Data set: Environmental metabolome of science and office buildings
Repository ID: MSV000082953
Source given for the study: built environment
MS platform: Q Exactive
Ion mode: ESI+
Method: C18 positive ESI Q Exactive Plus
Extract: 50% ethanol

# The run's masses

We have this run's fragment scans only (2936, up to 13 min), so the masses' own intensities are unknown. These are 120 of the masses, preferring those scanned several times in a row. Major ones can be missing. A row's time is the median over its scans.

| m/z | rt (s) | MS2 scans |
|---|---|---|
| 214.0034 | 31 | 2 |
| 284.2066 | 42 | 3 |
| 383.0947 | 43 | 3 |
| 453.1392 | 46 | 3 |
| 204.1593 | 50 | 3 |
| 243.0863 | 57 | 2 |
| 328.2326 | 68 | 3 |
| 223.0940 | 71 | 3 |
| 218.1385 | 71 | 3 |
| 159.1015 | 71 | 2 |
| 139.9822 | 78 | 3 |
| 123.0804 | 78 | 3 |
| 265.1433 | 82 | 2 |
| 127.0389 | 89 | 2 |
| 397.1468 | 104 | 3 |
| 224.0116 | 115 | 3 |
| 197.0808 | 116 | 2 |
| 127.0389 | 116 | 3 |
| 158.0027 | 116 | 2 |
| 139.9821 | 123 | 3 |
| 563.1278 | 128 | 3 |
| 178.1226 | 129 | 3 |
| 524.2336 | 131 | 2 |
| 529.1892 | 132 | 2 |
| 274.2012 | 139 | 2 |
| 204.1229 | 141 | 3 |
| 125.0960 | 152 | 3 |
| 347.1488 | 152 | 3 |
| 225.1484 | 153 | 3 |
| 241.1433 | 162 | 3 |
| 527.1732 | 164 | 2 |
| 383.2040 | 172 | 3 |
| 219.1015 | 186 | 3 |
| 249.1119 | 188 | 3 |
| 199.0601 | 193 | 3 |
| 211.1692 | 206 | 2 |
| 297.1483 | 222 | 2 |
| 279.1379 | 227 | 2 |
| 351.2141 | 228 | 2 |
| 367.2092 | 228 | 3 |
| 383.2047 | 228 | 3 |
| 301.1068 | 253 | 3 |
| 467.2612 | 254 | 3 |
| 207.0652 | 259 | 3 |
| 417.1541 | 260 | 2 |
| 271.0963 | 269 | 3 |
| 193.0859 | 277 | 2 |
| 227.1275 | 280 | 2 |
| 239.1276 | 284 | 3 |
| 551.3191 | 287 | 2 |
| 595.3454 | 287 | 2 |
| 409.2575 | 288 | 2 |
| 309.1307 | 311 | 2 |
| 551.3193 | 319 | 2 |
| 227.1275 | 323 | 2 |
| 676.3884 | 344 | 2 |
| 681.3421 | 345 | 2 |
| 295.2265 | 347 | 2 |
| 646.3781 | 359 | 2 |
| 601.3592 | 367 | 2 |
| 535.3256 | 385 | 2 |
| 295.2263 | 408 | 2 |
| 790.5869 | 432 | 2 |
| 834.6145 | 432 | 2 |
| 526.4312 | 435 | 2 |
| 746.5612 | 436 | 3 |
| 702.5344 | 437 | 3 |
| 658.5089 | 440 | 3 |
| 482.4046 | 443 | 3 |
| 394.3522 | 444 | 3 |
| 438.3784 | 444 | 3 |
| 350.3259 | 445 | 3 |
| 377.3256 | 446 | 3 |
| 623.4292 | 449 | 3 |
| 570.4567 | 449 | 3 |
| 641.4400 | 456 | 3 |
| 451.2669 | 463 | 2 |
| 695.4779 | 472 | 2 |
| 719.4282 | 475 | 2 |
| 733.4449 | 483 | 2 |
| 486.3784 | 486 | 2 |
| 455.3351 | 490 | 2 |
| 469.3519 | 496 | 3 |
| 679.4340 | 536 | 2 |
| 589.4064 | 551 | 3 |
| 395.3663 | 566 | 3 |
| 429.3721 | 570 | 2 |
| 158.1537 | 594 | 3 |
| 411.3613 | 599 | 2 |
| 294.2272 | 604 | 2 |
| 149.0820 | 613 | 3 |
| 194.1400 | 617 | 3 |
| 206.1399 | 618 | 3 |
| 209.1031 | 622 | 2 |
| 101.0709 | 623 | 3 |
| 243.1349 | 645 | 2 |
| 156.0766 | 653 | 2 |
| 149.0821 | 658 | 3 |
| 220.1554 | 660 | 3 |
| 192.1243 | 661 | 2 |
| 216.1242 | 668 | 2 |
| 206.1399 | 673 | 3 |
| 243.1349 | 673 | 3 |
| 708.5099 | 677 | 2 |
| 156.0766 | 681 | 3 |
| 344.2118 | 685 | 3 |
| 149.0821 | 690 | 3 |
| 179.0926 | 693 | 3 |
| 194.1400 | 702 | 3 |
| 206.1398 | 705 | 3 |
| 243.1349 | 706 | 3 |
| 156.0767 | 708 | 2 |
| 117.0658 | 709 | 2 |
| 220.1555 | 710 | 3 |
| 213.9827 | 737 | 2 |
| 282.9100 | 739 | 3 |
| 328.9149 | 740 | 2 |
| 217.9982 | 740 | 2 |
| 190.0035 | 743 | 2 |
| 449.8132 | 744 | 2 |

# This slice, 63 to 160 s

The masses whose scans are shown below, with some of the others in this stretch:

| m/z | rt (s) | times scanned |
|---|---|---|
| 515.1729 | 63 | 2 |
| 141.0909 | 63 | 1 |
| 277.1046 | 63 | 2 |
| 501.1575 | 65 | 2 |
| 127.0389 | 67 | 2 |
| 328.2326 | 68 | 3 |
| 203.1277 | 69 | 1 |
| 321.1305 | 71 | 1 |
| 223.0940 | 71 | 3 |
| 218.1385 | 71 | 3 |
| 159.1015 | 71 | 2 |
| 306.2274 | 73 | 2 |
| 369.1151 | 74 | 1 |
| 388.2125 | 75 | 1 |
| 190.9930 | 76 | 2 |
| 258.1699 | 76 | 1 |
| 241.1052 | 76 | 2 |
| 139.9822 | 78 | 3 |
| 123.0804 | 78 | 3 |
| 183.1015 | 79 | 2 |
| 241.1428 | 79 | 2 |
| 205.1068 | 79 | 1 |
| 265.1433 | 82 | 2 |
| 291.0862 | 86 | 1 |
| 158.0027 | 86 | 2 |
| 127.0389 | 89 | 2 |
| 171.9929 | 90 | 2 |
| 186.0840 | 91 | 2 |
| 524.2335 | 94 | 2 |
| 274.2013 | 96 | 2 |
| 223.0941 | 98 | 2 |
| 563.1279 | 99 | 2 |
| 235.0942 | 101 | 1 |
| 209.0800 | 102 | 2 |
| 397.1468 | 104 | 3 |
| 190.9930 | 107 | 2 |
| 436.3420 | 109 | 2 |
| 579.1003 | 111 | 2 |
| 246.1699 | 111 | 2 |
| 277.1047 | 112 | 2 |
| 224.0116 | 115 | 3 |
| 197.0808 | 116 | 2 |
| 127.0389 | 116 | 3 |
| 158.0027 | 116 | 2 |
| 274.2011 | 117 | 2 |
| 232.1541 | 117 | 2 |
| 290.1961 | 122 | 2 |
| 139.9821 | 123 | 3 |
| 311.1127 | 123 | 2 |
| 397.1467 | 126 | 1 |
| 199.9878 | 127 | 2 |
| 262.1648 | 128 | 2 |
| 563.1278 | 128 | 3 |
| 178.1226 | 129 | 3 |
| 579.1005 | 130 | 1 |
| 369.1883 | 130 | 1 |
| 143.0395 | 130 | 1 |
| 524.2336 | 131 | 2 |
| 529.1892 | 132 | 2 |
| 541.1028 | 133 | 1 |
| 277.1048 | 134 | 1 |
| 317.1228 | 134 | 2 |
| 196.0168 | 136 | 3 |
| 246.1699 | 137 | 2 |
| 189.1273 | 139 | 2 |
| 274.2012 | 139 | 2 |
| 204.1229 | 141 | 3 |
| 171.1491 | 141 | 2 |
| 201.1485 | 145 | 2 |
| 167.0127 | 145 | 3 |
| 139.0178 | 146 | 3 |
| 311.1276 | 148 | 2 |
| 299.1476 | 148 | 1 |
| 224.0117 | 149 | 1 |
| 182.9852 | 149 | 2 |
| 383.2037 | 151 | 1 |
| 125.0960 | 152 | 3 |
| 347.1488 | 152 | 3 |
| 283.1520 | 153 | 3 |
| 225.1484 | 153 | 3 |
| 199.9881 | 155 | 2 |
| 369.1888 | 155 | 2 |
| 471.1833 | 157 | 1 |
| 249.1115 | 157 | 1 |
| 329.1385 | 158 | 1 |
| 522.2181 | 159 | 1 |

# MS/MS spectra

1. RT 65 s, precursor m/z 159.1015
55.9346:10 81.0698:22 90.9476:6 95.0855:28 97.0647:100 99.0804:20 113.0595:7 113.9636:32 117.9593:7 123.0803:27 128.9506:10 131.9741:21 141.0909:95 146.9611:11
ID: Ion C8H15O3+, likely [M+H]+ of C8H14O3; structure open.
Peaks:
81.0698 C6H9+
95.0855 C7H11+
97.0647 C6H9O+
99.0804 C6H11O+
113.0595 C6H9O2+
141.0909 C8H13O2+

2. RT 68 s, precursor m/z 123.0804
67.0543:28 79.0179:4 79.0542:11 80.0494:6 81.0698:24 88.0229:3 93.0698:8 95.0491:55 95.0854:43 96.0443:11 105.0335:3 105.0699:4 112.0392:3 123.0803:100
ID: Composition C8H11O+; not identified further.
Peaks:
67.0543 C5H7+
79.0179 C5H3O+
79.0542 C6H7+
81.0698 C6H9+
93.0698 C7H9+
95.0491 C6H7O+
95.0854 C7H11+
105.0699 C8H9+

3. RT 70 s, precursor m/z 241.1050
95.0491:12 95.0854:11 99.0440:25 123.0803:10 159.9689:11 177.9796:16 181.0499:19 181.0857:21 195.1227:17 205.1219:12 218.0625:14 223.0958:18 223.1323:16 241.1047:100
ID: Best ion formula, uncertain: C10H18NaO5+.
Peaks:
95.0491 C6H7O+
95.0854 C7H11+
99.0440 C5H7O2+
181.0857 C10H13O3+
241.1047 precursor

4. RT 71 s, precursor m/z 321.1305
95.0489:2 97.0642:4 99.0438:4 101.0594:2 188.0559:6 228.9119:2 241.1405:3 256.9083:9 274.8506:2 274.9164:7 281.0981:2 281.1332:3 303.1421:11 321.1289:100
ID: Best ion formula, uncertain: C15H22NaO6+.

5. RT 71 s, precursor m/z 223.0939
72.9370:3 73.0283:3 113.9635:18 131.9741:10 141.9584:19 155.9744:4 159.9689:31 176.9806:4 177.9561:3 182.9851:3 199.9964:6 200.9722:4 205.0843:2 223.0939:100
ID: Best ion formula, uncertain: C10H16NaO4+. This ion alone may not settle the call.

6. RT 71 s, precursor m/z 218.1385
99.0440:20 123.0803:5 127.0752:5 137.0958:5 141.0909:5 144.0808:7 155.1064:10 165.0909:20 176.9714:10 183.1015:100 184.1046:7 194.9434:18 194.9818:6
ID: Ion C10H20NO4+, likely [M+NH4]+ of C10H16O4; structure open.
Peaks:
99.0440 C5H7O2+
127.0752 C7H11O2+
137.0958 C9H13O+
141.0909 C8H13O2+
155.1064 C9H15O2+
165.0909 C10H13O2+
183.1015 C10H15O3+

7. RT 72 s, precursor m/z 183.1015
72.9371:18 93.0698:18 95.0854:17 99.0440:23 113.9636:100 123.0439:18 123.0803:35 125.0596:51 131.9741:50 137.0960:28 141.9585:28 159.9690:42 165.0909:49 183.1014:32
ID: Ion C10H15O3+, likely [M+H]+ of C10H14O3; structure open.
Peaks:
93.0698 C7H9+
95.0854 C7H11+
99.0440 C5H7O2+
123.0439 C7H7O2+
125.0596 C7H9O2+
137.0960 C9H13O+
165.0909 C10H13O2+
183.1014 precursor

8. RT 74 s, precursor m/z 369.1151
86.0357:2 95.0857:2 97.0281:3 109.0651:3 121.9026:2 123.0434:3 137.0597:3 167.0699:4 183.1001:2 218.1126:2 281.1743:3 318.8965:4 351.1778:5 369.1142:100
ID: Best ion formula, uncertain: C15H22NaO9+. A better scan would help confirm this.

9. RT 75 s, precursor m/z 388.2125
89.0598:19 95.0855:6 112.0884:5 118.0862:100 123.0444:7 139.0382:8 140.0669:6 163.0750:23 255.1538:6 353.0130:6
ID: [M+H]+ of C22H29NO5; best candidate, uncertain: CCOC(=O)c1cc(C(C)(C)C)oc1CNC(=O)c1c(C)oc2c1CCCC2. A better scan would help confirm this.
Candidates for C22H29NO5 [M+H]+, with the chance of each:
CCOC(=O)c1cc(C(C)(C)C)oc1CNC(=O)c1c(C)oc2c1CCCC2 60%
something else 40%
Peaks:
95.0855 C7H11+
118.0862 C5H12NO2+
123.0444 C7H7O2+
139.0382 C7H7O3+
163.0750 C10H11O2+

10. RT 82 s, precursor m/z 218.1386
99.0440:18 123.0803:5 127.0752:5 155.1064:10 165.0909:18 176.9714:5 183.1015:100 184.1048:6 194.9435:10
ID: Ion C10H20NO4+, likely [M+NH4]+ of C10H16O4; structure open.
Peaks:
99.0440 C5H7O2+
127.0752 C7H11O2+
155.1064 C9H15O2+
165.0909 C10H13O2+
183.1015 C10H15O3+

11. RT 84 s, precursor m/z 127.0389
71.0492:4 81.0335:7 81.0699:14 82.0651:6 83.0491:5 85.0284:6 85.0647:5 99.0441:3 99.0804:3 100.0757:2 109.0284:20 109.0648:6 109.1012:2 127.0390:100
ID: Composition C6H7O3+; not identified further.
Peaks:
71.0492 C4H7O+
81.0335 C5H5O+
83.0491 C5H7O+
85.0284 C4H5O2+
99.0441 C5H7O2+
109.0284 C6H5O2+
127.0390 precursor

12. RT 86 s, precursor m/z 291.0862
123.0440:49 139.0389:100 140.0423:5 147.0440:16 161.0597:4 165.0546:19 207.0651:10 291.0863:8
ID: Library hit: epicatechin; C15H14O6; [M+H]+; Oc1cc(O)c2c(c1)OC(c1ccc(O)c(O)c1)C(O)C2. Alternative with the same formula: 3`,4,4`,5,7-Pentahydroxyflavan (Oc1cc(O)c2c(c1)OC(c1ccc(O)c(O)c1)CC2O). Compound class: Flavonoids.
Peaks:
123.0440 C7H7O2+
139.0389 C7H7O3+
147.0440 C9H7O2+
161.0597 C10H9O2+
165.0546 C9H9O3+
207.0651 C11H11O4+
291.0863 precursor

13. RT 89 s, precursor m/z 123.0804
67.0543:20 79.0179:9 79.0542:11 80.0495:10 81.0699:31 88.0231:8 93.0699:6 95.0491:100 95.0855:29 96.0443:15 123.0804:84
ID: Composition C8H11O+; not identified further.
Peaks:
67.0543 C5H7+
79.0179 C5H3O+
79.0542 C6H7+
81.0699 C6H9+
93.0699 C7H9+
95.0491 C6H7O+
95.0855 C7H11+

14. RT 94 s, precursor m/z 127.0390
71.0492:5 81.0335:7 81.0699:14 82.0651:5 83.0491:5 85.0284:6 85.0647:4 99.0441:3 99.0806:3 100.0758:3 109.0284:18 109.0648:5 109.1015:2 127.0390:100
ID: Composition C6H7O3+; not identified further.
Peaks:
71.0492 C4H7O+
81.0335 C5H5O+
83.0491 C5H7O+
85.0284 C4H5O2+
99.0441 C5H7O2+
109.0284 C6H5O2+
127.0390 precursor

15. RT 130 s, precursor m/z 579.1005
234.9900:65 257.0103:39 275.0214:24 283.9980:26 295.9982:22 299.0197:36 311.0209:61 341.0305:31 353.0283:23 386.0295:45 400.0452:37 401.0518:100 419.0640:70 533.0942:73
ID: Neutral losses: CH2O2 to 533.0942. Formula: undetermined. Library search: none.

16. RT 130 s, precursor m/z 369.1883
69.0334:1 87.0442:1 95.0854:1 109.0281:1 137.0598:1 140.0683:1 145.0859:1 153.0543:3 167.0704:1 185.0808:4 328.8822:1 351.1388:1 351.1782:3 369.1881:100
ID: Neutral losses: H2O to 351.1782. Formula candidates: C17H30NaO7+, score 0.66. Top candidate: [M+Na]+ of C17H30O7. If C17H30NaO7+: fragments: 351.1782 C17H28NaO6+, 185.0808 C9H13O4+, 167.0704 C9H11O3+, 153.0543 C8H9O3+, 145.0859 C7H13O3+, 137.0598 C8H9O2+, 109.0281 C6H5O2+, 95.0854 C7H11+, 87.0442 C4H7O2+, 69.0334 C4H5O+. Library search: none.

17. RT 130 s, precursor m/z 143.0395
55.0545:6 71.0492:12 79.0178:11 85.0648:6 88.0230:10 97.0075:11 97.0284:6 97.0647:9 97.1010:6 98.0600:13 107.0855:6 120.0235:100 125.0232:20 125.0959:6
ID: By mass alone: 98.0600 C5H8NO+, 97.0647 C6H9O+, 71.0492 C4H7O+. Formula: undetermined. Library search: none.

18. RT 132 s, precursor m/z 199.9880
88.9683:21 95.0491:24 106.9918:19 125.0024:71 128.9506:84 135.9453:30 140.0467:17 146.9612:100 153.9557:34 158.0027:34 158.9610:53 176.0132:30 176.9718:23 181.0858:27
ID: Reads as iron adduct ion (FeC5H8N2O3+).

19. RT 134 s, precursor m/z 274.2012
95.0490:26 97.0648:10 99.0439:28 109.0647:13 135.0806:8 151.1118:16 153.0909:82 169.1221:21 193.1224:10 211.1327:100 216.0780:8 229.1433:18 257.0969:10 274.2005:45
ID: Ion C14H28NO4+, likely [M+NH4]+ of C14H24O4; structure open.
Peaks:
95.0490 C6H7O+
97.0648 C6H9O+
99.0439 C5H7O2+
109.0647 C7H9O+
135.0806 C9H11O+
169.1221 C10H17O2+
193.1224 C12H17O2+
211.1327 C12H19O3+
229.1433 C12H21O4+
274.2005 precursor

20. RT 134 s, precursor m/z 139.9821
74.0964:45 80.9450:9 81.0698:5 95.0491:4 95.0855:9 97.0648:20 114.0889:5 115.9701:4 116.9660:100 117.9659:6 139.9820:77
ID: Likely inorganic or metal-containing ion. A better scan would help confirm this.

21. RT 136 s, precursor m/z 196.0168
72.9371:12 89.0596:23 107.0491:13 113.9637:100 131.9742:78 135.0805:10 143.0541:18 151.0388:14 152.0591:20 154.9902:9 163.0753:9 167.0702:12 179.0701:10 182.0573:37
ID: Reads as iron adduct ion (FeC6H10N3O+).

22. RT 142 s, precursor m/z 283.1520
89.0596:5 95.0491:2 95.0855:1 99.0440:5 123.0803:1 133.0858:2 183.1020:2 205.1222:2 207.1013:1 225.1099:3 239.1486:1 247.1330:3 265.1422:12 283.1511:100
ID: Best ion formula, uncertain: C13H24NaO5+. A better scan would help confirm this.
Peaks:
89.0596 C4H9O2+
95.0491 C6H7O+
95.0855 C7H11+
99.0440 C5H7O2+
133.0858 C6H13O3+
183.1020 C10H15O3+
205.1222 C13H17O2+
225.1099 C10H18NaO4+
283.1511 precursor

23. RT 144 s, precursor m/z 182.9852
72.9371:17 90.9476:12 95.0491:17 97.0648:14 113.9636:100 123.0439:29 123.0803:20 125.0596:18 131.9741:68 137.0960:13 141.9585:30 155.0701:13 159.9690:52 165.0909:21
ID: Reads as iron adduct ion (FeC5H7N2O2+). A better scan would help confirm this.

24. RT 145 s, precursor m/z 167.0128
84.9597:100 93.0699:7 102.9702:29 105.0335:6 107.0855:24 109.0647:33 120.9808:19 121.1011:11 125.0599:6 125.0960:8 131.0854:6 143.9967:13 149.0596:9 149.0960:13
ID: Reads as calcium adduct ion (CaC5H7N2O2+).

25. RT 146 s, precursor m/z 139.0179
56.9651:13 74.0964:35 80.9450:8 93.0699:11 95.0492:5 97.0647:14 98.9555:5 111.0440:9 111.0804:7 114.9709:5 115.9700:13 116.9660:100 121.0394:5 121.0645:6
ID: Formula: undetermined. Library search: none.

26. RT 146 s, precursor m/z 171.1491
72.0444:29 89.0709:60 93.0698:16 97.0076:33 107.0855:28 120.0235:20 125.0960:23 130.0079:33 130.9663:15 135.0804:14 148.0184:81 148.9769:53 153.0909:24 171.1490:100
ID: Best ion formula, uncertain: C9H19N2O+. A better scan would help confirm this.

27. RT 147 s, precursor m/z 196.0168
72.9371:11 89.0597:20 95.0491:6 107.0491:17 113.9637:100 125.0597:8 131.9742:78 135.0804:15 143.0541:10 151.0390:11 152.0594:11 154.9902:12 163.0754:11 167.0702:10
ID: Reads as iron adduct ion (FeC6H10N3O+).

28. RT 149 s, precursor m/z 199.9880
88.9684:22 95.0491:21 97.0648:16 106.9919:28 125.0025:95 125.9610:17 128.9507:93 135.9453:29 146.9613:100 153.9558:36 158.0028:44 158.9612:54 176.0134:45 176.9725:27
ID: Reads as iron adduct ion (FeC5H8N2O3+).

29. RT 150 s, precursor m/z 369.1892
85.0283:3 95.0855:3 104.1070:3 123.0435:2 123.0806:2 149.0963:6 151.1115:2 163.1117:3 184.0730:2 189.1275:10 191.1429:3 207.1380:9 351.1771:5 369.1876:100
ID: By mass alone: 163.1117 C11H15O+, 151.1115 C10H15O+, 149.0963 C10H13O+, 123.0435 C7H7O2+, 104.1070 C5H14NO+, 95.0855 C7H11+, 85.0283 C4H5O2+. Commonly read as 104.1070 (choline), though other structures fit. Formula candidates: C13H30N4O6P+, score 0.15. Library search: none.

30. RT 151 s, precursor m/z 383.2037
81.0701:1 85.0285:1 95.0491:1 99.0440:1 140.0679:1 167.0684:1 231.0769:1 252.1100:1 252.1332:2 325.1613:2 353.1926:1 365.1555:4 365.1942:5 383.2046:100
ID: Ion C18H32NaO7+, likely [M+Na]+ of C18H32O7; structure open.
Peaks:
81.0701 C6H9+
85.0285 C4H5O2+
95.0491 C6H7O+
99.0440 C5H7O2+
167.0684 C7H12NaO3+
325.1613 C15H26NaO6+
353.1926 C17H30NaO6+
365.1942 C18H30NaO6+
383.2046 precursor

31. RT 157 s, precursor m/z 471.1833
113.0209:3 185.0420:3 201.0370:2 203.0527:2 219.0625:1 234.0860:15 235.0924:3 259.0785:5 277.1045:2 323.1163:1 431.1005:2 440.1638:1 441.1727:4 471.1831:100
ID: Ion C20H32NaO11+, likely [M+Na]+ of C20H32O11; structure open.
Candidates for C20H32O11 [M+Na]+, with the chance of each:
COc1cc(CCCO)cc(OC)c1OC(CO)COC1OC(CO)C(O)C(O)C1O (in silico) 19%
COc1cc(OC(CO)COC2OC(CO)C(O)C(O)C2O)c(OC)cc1CCCO 13%
something else 68%
Peaks:
113.0209 C3H6NaO3+
185.0420 C6H10NaO5+
201.0370 C6H10NaO6+
203.0527 C6H12NaO6+
219.0625 C10H12NaO4+
234.0860 C11H15NaO4+•
259.0785 C9H16NaO7+
277.1045 C13H18NaO5+
441.1727 C19H30NaO10+
471.1831 precursor

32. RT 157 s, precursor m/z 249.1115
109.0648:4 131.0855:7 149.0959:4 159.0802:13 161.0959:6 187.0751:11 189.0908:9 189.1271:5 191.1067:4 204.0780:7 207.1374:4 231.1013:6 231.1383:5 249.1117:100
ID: Composition C14H17O4+; not identified further.
Peaks:
109.0648 C7H9O+
131.0855 C10H11+
149.0959 C10H13O+
159.0802 C11H11O+
161.0959 C11H13O+
187.0751 C12H11O2+
189.0908 C12H13O2+
191.1067 C12H15O2+
204.0780 C12H12O3+•
231.1013 C14H15O3+
249.1117 precursor

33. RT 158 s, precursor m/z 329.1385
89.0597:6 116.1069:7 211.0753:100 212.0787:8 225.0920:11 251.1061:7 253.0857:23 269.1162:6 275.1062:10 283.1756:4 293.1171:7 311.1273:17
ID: Composition C19H21O5+; not identified further. Likely class: Diarylheptanoids.
Peaks:
211.0753 C14H11O2+
251.1061 C17H15O2+
253.0857 C16H13O3+
269.1162 C17H17O3+
275.1062 C19H15O2+
293.1171 C19H17O3+
311.1273 C19H19O4+

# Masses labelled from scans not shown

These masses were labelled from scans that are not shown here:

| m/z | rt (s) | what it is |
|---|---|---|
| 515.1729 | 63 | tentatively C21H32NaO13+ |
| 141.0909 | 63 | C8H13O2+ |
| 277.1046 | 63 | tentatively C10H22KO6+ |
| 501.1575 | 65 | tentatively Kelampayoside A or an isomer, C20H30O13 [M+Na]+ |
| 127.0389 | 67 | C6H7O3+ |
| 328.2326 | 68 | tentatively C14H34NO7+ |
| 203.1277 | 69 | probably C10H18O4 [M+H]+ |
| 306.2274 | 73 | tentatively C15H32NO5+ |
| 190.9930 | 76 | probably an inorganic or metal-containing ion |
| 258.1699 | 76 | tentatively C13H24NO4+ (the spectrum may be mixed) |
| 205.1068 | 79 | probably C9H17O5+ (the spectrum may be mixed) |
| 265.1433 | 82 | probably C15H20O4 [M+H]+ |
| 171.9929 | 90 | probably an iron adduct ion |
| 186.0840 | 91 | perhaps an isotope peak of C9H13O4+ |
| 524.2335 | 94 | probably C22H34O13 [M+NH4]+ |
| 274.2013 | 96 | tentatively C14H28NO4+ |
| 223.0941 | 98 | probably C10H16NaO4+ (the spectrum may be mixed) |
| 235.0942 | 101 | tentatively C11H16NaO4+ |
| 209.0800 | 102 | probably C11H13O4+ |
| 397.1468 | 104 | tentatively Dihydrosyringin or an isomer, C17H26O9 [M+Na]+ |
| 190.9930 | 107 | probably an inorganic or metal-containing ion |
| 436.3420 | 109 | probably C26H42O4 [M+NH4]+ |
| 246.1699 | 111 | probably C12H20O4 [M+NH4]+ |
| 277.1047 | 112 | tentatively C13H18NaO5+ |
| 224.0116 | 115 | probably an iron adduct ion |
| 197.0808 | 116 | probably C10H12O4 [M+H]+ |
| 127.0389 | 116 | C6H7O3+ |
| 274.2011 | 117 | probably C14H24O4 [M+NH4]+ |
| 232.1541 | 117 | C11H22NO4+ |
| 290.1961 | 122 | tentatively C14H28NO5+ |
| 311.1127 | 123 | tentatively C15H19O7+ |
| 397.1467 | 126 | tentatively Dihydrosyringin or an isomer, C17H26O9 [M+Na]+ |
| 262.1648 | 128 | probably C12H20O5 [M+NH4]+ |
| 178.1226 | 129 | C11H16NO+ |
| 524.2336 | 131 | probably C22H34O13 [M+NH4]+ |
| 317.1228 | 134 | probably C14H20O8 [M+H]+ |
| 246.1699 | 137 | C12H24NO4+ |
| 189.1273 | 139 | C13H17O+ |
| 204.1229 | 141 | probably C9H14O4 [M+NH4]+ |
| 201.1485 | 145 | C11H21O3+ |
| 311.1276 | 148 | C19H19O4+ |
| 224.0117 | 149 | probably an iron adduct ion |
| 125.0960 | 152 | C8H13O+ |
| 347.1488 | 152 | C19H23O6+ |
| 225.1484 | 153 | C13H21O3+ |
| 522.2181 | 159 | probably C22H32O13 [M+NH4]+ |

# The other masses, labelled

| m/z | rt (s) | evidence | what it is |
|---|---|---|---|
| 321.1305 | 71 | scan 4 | tentatively C15H22NaO6+ |
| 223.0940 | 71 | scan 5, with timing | probably [M+Na]+ of the molecule that gives 218.1385 (C10H16O4) |
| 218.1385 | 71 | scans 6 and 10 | probably C10H16O4 [M+NH4]+ |
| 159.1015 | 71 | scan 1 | probably C8H14O3 [M+H]+ |
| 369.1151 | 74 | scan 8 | tentatively C15H22NaO9+ |
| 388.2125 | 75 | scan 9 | tentatively CCOC(=O)c1cc(C(C)(C)C)oc1CNC(=O)c1c(C)oc2c1CCCC2, C22H29NO5 [M+H]+ |
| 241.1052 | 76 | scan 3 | tentatively C10H18NaO5+ |
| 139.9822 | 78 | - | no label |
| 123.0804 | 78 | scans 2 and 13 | C8H11O+ |
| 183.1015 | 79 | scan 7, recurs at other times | probably C10H14O3 [M+H]+ (perhaps background, or a peak's tail) |
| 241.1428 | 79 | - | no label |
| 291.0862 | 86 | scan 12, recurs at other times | putatively epicatechin or an isomer, C15H14O6 [M+H]+ (perhaps background, or a peak's tail) |
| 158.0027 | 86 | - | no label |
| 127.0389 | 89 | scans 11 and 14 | C6H7O3+ |
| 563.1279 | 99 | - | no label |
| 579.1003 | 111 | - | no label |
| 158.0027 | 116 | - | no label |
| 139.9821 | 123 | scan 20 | probably an inorganic or metal-containing ion |
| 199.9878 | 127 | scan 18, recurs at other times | probably an iron adduct ion (perhaps background, or a peak's tail) |
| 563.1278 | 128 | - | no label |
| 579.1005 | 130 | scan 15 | no label |
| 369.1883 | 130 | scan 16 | no label |
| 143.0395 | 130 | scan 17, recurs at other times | no label (perhaps background, or a peak's tail) |
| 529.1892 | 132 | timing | probably [M+Na]+ of the molecule that gives 524.2336 (C22H34O13) |
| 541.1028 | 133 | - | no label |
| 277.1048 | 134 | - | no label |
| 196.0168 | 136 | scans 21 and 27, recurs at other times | probably an iron adduct ion (perhaps background, or a peak's tail) |
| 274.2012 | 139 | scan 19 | probably C14H24O4 [M+NH4]+ |
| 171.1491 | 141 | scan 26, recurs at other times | tentatively C9H19N2O+ (perhaps background, or a peak's tail) |
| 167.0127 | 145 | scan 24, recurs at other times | probably a calcium adduct ion (perhaps background, or a peak's tail) |
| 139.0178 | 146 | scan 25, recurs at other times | no label (perhaps background, or a peak's tail) |
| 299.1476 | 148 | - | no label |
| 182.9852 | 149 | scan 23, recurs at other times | probably an iron adduct ion (perhaps background, or a peak's tail) |
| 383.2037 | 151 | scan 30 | probably C18H32O7 [M+Na]+ |
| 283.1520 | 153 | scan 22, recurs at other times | tentatively C13H24NaO5+ (perhaps background, or a peak's tail) |
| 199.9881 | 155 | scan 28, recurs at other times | probably an iron adduct ion (perhaps background, or a peak's tail) |
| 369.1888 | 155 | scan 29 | no label |
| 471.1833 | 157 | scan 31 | probably C20H32O11 [M+Na]+ |
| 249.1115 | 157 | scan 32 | C14H17O4+ |
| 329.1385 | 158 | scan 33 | C19H21O5+ |

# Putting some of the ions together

- At 71 s, 2 masses probably come from one molecule, C10H16O4: 218.1385 [M+NH4]+ and 223.0940 [M+Na]+.
- At 131 s, 2 masses probably come from one molecule, C22H34O13: 524.2336 [M+NH4]+ and 529.1892 [M+Na]+.